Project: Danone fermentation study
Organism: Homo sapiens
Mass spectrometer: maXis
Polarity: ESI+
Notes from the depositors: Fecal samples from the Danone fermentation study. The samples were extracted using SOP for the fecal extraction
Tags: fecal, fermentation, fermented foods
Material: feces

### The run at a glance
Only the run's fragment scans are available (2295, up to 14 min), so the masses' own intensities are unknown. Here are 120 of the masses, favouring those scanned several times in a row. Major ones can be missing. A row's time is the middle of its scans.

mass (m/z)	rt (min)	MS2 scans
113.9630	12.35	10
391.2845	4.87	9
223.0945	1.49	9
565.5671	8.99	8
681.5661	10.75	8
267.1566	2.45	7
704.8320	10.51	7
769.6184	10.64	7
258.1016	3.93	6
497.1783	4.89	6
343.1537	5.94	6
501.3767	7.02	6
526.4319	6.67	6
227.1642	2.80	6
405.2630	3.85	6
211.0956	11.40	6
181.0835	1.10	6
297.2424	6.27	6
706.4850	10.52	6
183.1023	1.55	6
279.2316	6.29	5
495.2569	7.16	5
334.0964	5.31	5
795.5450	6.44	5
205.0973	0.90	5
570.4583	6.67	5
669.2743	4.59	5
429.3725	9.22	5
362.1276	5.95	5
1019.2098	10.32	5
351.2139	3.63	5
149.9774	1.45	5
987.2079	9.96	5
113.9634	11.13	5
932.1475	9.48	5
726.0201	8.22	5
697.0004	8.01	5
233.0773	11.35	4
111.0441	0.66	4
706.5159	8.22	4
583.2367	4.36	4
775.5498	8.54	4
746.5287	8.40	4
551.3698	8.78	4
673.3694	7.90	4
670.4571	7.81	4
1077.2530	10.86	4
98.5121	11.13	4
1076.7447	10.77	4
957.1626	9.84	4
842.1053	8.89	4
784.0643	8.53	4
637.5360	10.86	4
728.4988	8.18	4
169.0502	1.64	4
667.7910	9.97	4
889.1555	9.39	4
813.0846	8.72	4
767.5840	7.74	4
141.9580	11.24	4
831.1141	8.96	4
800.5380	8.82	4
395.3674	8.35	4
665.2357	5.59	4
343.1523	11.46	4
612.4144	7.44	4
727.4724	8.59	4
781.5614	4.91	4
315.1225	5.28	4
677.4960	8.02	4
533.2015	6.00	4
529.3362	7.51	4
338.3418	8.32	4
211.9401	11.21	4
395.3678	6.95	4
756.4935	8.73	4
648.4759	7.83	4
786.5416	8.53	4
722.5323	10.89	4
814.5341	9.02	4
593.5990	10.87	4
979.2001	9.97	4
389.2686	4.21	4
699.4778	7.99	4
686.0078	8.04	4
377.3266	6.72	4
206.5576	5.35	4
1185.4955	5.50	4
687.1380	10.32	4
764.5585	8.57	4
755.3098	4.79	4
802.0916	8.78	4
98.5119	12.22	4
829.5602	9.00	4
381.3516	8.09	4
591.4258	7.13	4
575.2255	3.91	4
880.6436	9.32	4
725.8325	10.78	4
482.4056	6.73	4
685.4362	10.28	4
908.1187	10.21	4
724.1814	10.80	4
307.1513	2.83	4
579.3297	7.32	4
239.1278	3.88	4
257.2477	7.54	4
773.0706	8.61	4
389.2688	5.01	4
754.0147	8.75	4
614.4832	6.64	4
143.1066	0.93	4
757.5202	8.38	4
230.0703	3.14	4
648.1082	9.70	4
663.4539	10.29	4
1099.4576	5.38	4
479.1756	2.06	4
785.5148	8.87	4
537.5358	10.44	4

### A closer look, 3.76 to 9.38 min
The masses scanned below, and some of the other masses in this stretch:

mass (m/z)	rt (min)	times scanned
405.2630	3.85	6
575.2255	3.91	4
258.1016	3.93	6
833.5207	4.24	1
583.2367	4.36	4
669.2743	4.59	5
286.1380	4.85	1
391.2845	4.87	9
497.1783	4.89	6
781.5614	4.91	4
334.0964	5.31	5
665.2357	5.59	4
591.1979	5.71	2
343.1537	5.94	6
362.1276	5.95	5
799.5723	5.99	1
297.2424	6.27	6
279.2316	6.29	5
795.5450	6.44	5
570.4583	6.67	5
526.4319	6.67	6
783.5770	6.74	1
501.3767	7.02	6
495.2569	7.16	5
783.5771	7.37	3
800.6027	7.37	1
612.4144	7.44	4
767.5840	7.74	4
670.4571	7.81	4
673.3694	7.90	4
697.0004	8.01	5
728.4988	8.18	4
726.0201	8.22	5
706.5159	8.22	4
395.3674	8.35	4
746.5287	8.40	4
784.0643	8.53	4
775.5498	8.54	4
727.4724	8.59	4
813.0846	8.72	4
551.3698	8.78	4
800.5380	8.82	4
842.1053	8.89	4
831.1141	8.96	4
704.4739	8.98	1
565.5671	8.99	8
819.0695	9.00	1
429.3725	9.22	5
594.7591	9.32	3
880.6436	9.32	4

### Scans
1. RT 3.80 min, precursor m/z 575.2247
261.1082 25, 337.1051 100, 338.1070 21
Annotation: Ion formula probably C31H36NaO9+. Confidence 0.60.
Fragment ions: 337.1051: C18H18NaO5+

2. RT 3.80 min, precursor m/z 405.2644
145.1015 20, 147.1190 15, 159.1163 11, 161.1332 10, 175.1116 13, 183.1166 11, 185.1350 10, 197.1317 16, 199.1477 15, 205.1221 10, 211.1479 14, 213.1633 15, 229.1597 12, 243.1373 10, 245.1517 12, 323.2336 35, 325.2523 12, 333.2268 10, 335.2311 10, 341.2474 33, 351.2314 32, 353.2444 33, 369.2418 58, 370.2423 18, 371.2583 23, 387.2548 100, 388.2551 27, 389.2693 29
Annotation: The ion is C24H37O5+.

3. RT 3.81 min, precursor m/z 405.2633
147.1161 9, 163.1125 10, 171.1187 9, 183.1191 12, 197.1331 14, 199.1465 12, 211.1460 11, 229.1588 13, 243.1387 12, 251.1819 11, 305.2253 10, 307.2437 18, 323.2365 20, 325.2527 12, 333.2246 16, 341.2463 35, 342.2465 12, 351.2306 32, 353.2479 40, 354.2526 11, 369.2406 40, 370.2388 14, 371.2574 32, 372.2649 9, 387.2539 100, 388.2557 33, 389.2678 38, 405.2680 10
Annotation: The ion is C24H37O5+.

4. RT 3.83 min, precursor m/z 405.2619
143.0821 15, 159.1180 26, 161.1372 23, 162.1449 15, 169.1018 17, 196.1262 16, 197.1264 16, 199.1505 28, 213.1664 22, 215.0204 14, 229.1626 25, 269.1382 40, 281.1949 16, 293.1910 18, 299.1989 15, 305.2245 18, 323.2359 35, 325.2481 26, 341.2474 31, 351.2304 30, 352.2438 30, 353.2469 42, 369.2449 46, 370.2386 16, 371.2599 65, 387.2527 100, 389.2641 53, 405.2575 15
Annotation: The ion is C24H37O5+. A better scan would help confirm this.

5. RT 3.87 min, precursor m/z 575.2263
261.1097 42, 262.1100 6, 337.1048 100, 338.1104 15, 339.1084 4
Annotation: Ion formula probably C31H36NaO9+. Confidence 0.60.
Fragment ions: 261.1097: C13H18NaO4+; 337.1048: C18H18NaO5+

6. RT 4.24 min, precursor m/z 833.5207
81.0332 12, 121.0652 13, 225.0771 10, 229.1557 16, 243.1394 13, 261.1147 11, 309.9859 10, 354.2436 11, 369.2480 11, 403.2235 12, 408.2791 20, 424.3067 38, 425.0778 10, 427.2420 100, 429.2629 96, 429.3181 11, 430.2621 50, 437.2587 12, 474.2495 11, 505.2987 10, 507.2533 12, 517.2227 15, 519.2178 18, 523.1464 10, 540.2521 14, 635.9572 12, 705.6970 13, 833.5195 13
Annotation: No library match. No confident formula. Fragments with one fitting formula: 121.0652 C8H9O+, 81.0332 C5H5O+.

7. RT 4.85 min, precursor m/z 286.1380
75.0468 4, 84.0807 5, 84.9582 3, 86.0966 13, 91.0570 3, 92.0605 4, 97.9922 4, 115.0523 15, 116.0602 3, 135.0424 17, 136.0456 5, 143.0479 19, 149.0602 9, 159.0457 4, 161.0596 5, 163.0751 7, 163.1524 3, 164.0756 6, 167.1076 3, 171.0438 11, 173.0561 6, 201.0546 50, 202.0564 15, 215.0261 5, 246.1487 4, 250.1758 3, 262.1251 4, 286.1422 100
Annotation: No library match. No confident formula. Fragments with one fitting formula: 86.0966 C5H12N+, 84.0807 C5H10N+.

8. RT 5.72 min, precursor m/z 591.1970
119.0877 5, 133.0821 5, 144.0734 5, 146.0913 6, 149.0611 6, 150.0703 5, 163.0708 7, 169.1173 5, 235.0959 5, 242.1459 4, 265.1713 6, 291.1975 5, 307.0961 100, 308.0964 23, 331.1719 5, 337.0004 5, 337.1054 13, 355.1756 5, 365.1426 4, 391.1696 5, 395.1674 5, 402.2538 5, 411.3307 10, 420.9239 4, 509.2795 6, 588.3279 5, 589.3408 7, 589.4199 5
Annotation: Ion formula probably C34H32NaO8+. A better scan would help confirm this. Confidence 0.77.
Fragment ions: 235.0959: C13H15O4+; 307.0961: C19H15O4+; 337.1054: C18H18NaO5+; 391.1696: C28H23O2+

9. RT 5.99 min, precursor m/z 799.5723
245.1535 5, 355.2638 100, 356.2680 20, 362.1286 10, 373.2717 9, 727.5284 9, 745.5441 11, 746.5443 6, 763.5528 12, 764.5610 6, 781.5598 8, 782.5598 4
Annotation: C48H79O9+; most likely C48H78O9 as [M+H]+. No structure assigned. Confidence 0.87.
Fragment ions: 245.1535: C16H21O2+; 355.2638: C24H35O2+; 727.5284: C48H71O5+; 763.5528: C48H75O7+ loss of 2 H2O; 781.5598: C48H77O8+ loss of H2O
Chance of each structure for C48H78O9 [M+H]+: CC(CCC(=O)OC1CCC2(C)C(C1)CC(O)C1C2CC(O)C2(C)C(C(C)CCC(=O)O)CCC12)C1CCC2C3C(O)CC4CC(O)CCC4(C)C3CC(O)C12C 48%; CC(CCC(=O)OC(=O)CCC(C)C1CCC2C3C(O)CC4CC(O)CCC4(C)C3CC(O)C12C)C1CCC2C3C(O)CC4CC(O)CCC4(C)C3CC(O)C12C 7%; something else 45%

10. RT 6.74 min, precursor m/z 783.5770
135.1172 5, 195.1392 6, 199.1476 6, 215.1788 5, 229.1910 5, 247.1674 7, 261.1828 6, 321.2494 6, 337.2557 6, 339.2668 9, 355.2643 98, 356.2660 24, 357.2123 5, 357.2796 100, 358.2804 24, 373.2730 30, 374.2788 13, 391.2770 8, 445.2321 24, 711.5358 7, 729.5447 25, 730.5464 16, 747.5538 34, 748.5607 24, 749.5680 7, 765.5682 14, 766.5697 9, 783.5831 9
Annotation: [M+H]+ of C48H78O8; a weak lead is CC(CCC(=O)O)C1CCC2C3C(O)CC4CC(OC(=O)CCC(C)C5CCC6C7C(O)CC8CC(O)CCC8(C)C7CC(O)C56C)CCC4(C)C3CCC12C or something close to it. Confidence 0.51.
Fragment ions: 135.1172: C10H15+; 199.1476: C15H19+; 215.1788: C16H23+; 339.2668: C24H35O+; 355.2643: C24H35O2+; 357.2796: C24H37O2+; 373.2730: C24H37O3+; 711.5358: C48H71O4+; 729.5447: C48H73O5+ loss of 3 H2O; 747.5538: C48H75O6+ loss of 2 H2O; 748.5607: C48H76O6+•; 765.5682: C48H77O7+ loss of H2O; 783.5831: precursor
Chance of each structure for C48H78O8 [M+H]+: CC(CCC(=O)O)C1CCC2C3C(O)CC4CC(OC(=O)CCC(C)C5CCC6C7C(O)CC8CC(O)CCC8(C)C7CC(O)C56C)CCC4(C)C3CCC12C 42%; CC(CCC(=O)OC1CCC2(C)C(C1)CC(O)C1C2CC(O)C2(C)C(C(C)CCC(=O)O)CCC12)C1CCC2C3CCC4CC(O)CCC4(C)C3CC(O)C12C 12%; CC(CCC(=O)OC1CCC2(C)C(C1)CC(O)C1C2CC(O)C2(C)C(C(C)CCC(=O)O)CCC12)C1CCC2C3C(O)CC4CC(O)CCC4(C)C3CCC12C 7%; something else 39%

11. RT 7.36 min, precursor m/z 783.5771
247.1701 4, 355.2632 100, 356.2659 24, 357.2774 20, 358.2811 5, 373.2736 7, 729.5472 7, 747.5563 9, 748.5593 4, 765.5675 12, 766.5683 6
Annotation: [M+H]+ of C48H78O8; a weak lead is CC(CCC(=O)O)C1CCC2C3C(O)CC4CC(OC(=O)CCC(C)C5CCC6C7C(O)CC8CC(O)CCC8(C)C7CC(O)C56C)CCC4(C)C3CCC12C or something close to it. Confidence 0.51.
Fragment ions: 247.1701: C16H23O2+; 355.2632: C24H35O2+; 357.2774: C24H37O2+; 373.2736: C24H37O3+; 729.5472: C48H73O5+ loss of 3 H2O; 747.5563: C48H75O6+ loss of 2 H2O; 765.5675: C48H77O7+ loss of H2O
Chance of each structure for C48H78O8 [M+H]+: CC(CCC(=O)O)C1CCC2C3C(O)CC4CC(OC(=O)CCC(C)C5CCC6C7C(O)CC8CC(O)CCC8(C)C7CC(O)C56C)CCC4(C)C3CCC12C 42%; CC(CCC(=O)OC1CCC2(C)C(C1)CC(O)C1C2CC(O)C2(C)C(C(C)CCC(=O)O)CCC12)C1CCC2C3CCC4CC(O)CCC4(C)C3CC(O)C12C 12%; CC(CCC(=O)OC1CCC2(C)C(C1)CC(O)C1C2CC(O)C2(C)C(C(C)CCC(=O)O)CCC12)C1CCC2C3C(O)CC4CC(O)CCC4(C)C3CCC12C 7%; something else 39%

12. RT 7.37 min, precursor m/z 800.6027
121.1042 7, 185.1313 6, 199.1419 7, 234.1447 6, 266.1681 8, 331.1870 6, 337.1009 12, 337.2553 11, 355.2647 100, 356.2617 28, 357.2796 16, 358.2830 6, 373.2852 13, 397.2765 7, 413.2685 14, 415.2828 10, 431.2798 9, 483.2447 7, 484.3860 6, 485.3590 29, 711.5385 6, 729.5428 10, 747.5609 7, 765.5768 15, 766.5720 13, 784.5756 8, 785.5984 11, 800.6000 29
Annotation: Comes out with scan 11, and together they fit one molecule, C48H78O8, as [M+H]+ there and [M+NH4]+ here. That would make the ion C48H82NO8+.

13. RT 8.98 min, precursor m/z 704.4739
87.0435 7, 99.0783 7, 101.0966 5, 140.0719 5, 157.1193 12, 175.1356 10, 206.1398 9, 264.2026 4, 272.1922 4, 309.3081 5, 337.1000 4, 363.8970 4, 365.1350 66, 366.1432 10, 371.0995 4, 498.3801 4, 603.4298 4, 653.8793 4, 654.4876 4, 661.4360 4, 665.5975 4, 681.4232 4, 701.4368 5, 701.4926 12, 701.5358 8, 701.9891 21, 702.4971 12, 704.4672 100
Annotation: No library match. No confident formula. Fragments with one fitting formula: 101.0966 C6H13O+, 87.0435 C4H7O2+.

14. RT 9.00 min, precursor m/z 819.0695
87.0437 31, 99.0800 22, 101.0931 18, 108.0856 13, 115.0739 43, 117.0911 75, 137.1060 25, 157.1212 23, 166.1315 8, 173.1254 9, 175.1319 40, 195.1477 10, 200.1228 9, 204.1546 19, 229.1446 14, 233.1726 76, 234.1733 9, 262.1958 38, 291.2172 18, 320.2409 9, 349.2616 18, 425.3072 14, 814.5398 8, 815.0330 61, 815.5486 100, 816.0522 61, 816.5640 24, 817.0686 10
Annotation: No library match. No confident formula. Fragments with one fitting formula: 117.0911 C6H13O2+, 87.0437 C4H7O2+.

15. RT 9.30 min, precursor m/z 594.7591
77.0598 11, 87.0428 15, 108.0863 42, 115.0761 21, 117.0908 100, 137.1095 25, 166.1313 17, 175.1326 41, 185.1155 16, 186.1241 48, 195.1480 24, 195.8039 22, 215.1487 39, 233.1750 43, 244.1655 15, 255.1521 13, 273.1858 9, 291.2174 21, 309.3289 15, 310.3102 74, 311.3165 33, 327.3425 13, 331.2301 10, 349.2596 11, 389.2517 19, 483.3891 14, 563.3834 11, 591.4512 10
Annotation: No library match. No confident formula. Fragments with one fitting formula: 117.0908 C6H13O2+, 77.0598 C3H9O2+.

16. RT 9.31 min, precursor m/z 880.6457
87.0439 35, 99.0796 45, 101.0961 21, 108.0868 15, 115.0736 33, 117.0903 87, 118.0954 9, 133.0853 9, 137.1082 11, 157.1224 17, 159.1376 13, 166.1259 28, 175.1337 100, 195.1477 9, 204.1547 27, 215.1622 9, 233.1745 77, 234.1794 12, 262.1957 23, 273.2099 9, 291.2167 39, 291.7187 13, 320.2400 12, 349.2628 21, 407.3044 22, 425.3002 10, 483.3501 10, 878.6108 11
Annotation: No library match. No confident formula. Fragments with one fitting formula: 157.1224 C9H17O2+, 101.0961 C6H13O+, 87.0439 C4H7O2+.

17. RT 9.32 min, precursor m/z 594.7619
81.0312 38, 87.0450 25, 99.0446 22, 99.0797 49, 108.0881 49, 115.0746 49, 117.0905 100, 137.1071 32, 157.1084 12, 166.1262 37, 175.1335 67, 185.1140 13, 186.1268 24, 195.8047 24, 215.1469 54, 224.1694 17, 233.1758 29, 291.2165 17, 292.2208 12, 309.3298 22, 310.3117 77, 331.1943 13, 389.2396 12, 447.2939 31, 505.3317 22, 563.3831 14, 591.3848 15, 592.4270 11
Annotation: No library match. No confident formula. Fragments with one fitting formula: 157.1084 C6H13N4O+, 137.1071 C8H13N2+, 99.0446 C5H7O2+.

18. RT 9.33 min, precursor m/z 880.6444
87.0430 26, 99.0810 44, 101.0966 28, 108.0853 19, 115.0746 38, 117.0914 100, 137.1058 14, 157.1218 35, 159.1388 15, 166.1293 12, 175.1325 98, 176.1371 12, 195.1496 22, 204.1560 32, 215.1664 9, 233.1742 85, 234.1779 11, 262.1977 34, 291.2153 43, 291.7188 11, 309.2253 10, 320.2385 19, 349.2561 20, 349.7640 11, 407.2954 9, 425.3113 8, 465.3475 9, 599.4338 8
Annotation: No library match. No confident formula. Fragments with one fitting formula: 117.0914 C6H13O2+, 101.0966 C6H13O+, 99.0810 C6H11O+.

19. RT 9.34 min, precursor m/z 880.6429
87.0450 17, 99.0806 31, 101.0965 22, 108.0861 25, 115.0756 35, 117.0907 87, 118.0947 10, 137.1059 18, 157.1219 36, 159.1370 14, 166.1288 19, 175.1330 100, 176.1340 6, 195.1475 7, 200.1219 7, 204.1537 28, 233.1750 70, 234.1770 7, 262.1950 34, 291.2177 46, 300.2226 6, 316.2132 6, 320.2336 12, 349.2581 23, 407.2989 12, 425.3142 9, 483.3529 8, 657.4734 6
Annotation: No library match. No confident formula. Fragments with one fitting formula: 115.0756 C6H11O2+, 101.0965 C6H13O+, 99.0806 C6H11O+.

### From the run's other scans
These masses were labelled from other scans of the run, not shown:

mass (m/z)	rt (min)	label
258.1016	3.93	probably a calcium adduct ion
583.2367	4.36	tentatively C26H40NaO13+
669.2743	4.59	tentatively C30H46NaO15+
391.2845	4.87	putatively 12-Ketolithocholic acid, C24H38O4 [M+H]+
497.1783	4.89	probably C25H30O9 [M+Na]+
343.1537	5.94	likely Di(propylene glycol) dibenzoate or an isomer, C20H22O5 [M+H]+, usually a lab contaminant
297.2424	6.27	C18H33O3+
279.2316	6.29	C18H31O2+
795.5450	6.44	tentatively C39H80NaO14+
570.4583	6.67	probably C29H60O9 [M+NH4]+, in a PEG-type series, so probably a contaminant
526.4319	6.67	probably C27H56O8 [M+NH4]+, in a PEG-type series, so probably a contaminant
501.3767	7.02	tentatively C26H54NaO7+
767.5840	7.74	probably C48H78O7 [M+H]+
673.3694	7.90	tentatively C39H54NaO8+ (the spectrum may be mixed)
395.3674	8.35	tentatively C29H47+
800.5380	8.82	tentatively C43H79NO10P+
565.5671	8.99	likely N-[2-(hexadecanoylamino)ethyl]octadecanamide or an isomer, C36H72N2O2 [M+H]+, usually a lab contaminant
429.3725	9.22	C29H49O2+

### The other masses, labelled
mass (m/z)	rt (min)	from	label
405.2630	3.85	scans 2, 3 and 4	probably C24H37O5+
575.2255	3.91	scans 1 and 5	tentatively C31H36NaO9+
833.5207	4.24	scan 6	unknown
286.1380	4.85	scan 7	unknown
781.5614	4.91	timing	probably [2M+H]+ of the molecule that gives 391.2845 (putatively 12-Ketolithocholic acid)
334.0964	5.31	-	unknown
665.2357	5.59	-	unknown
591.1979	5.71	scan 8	tentatively C34H32NaO8+
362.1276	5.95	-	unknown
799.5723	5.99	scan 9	probably C48H78O9 [M+H]+
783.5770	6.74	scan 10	tentatively CC(CCC(=O)O)C1CCC2C3C(O)CC4CC(OC(=O)CCC(C)C5CCC6C7C(O)CC8CC(O)CCC8(C)C7CC(O)C56C)CCC4(C)C3CCC12C or an isomer, C48H78O8 [M+H]+
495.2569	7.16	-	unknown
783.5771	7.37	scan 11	tentatively CC(CCC(=O)O)C1CCC2C3C(O)CC4CC(OC(=O)CCC(C)C5CCC6C7C(O)CC8CC(O)CCC8(C)C7CC(O)C56C)CCC4(C)C3CCC12C or an isomer, C48H78O8 [M+H]+
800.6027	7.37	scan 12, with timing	probably [M+NH4]+ of the molecule that gives 783.5771 (C48H78O8)
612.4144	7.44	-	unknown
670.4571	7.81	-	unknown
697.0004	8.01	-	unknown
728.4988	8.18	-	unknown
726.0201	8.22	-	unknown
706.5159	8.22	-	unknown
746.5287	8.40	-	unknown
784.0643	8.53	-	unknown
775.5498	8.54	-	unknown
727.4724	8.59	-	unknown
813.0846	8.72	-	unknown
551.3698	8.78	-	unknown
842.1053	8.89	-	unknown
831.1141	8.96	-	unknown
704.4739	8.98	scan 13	unknown
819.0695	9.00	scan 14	unknown
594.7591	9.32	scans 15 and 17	unknown
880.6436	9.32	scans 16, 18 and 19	unknown

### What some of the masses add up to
- At 4.87 min, 2 masses probably come from one molecule, putatively 12-Ketolithocholic acid (C24H38O4): 391.2845 [M+H]+ and 781.5614 [2M+H]+.
- At 7.37 min, 2 masses probably come from one molecule, tentatively CC(CCC(=O)O)C1CCC2C3C(O)CC4CC(OC(=O)CCC(C)C5CCC6C7C(O)CC8CC(O)CCC8(C)C7CC(O)C56C)CCC4(C)C3CCC12C or an isomer (C48H78O8): 783.5771 [M+H]+ and 800.6027 [M+NH4]+.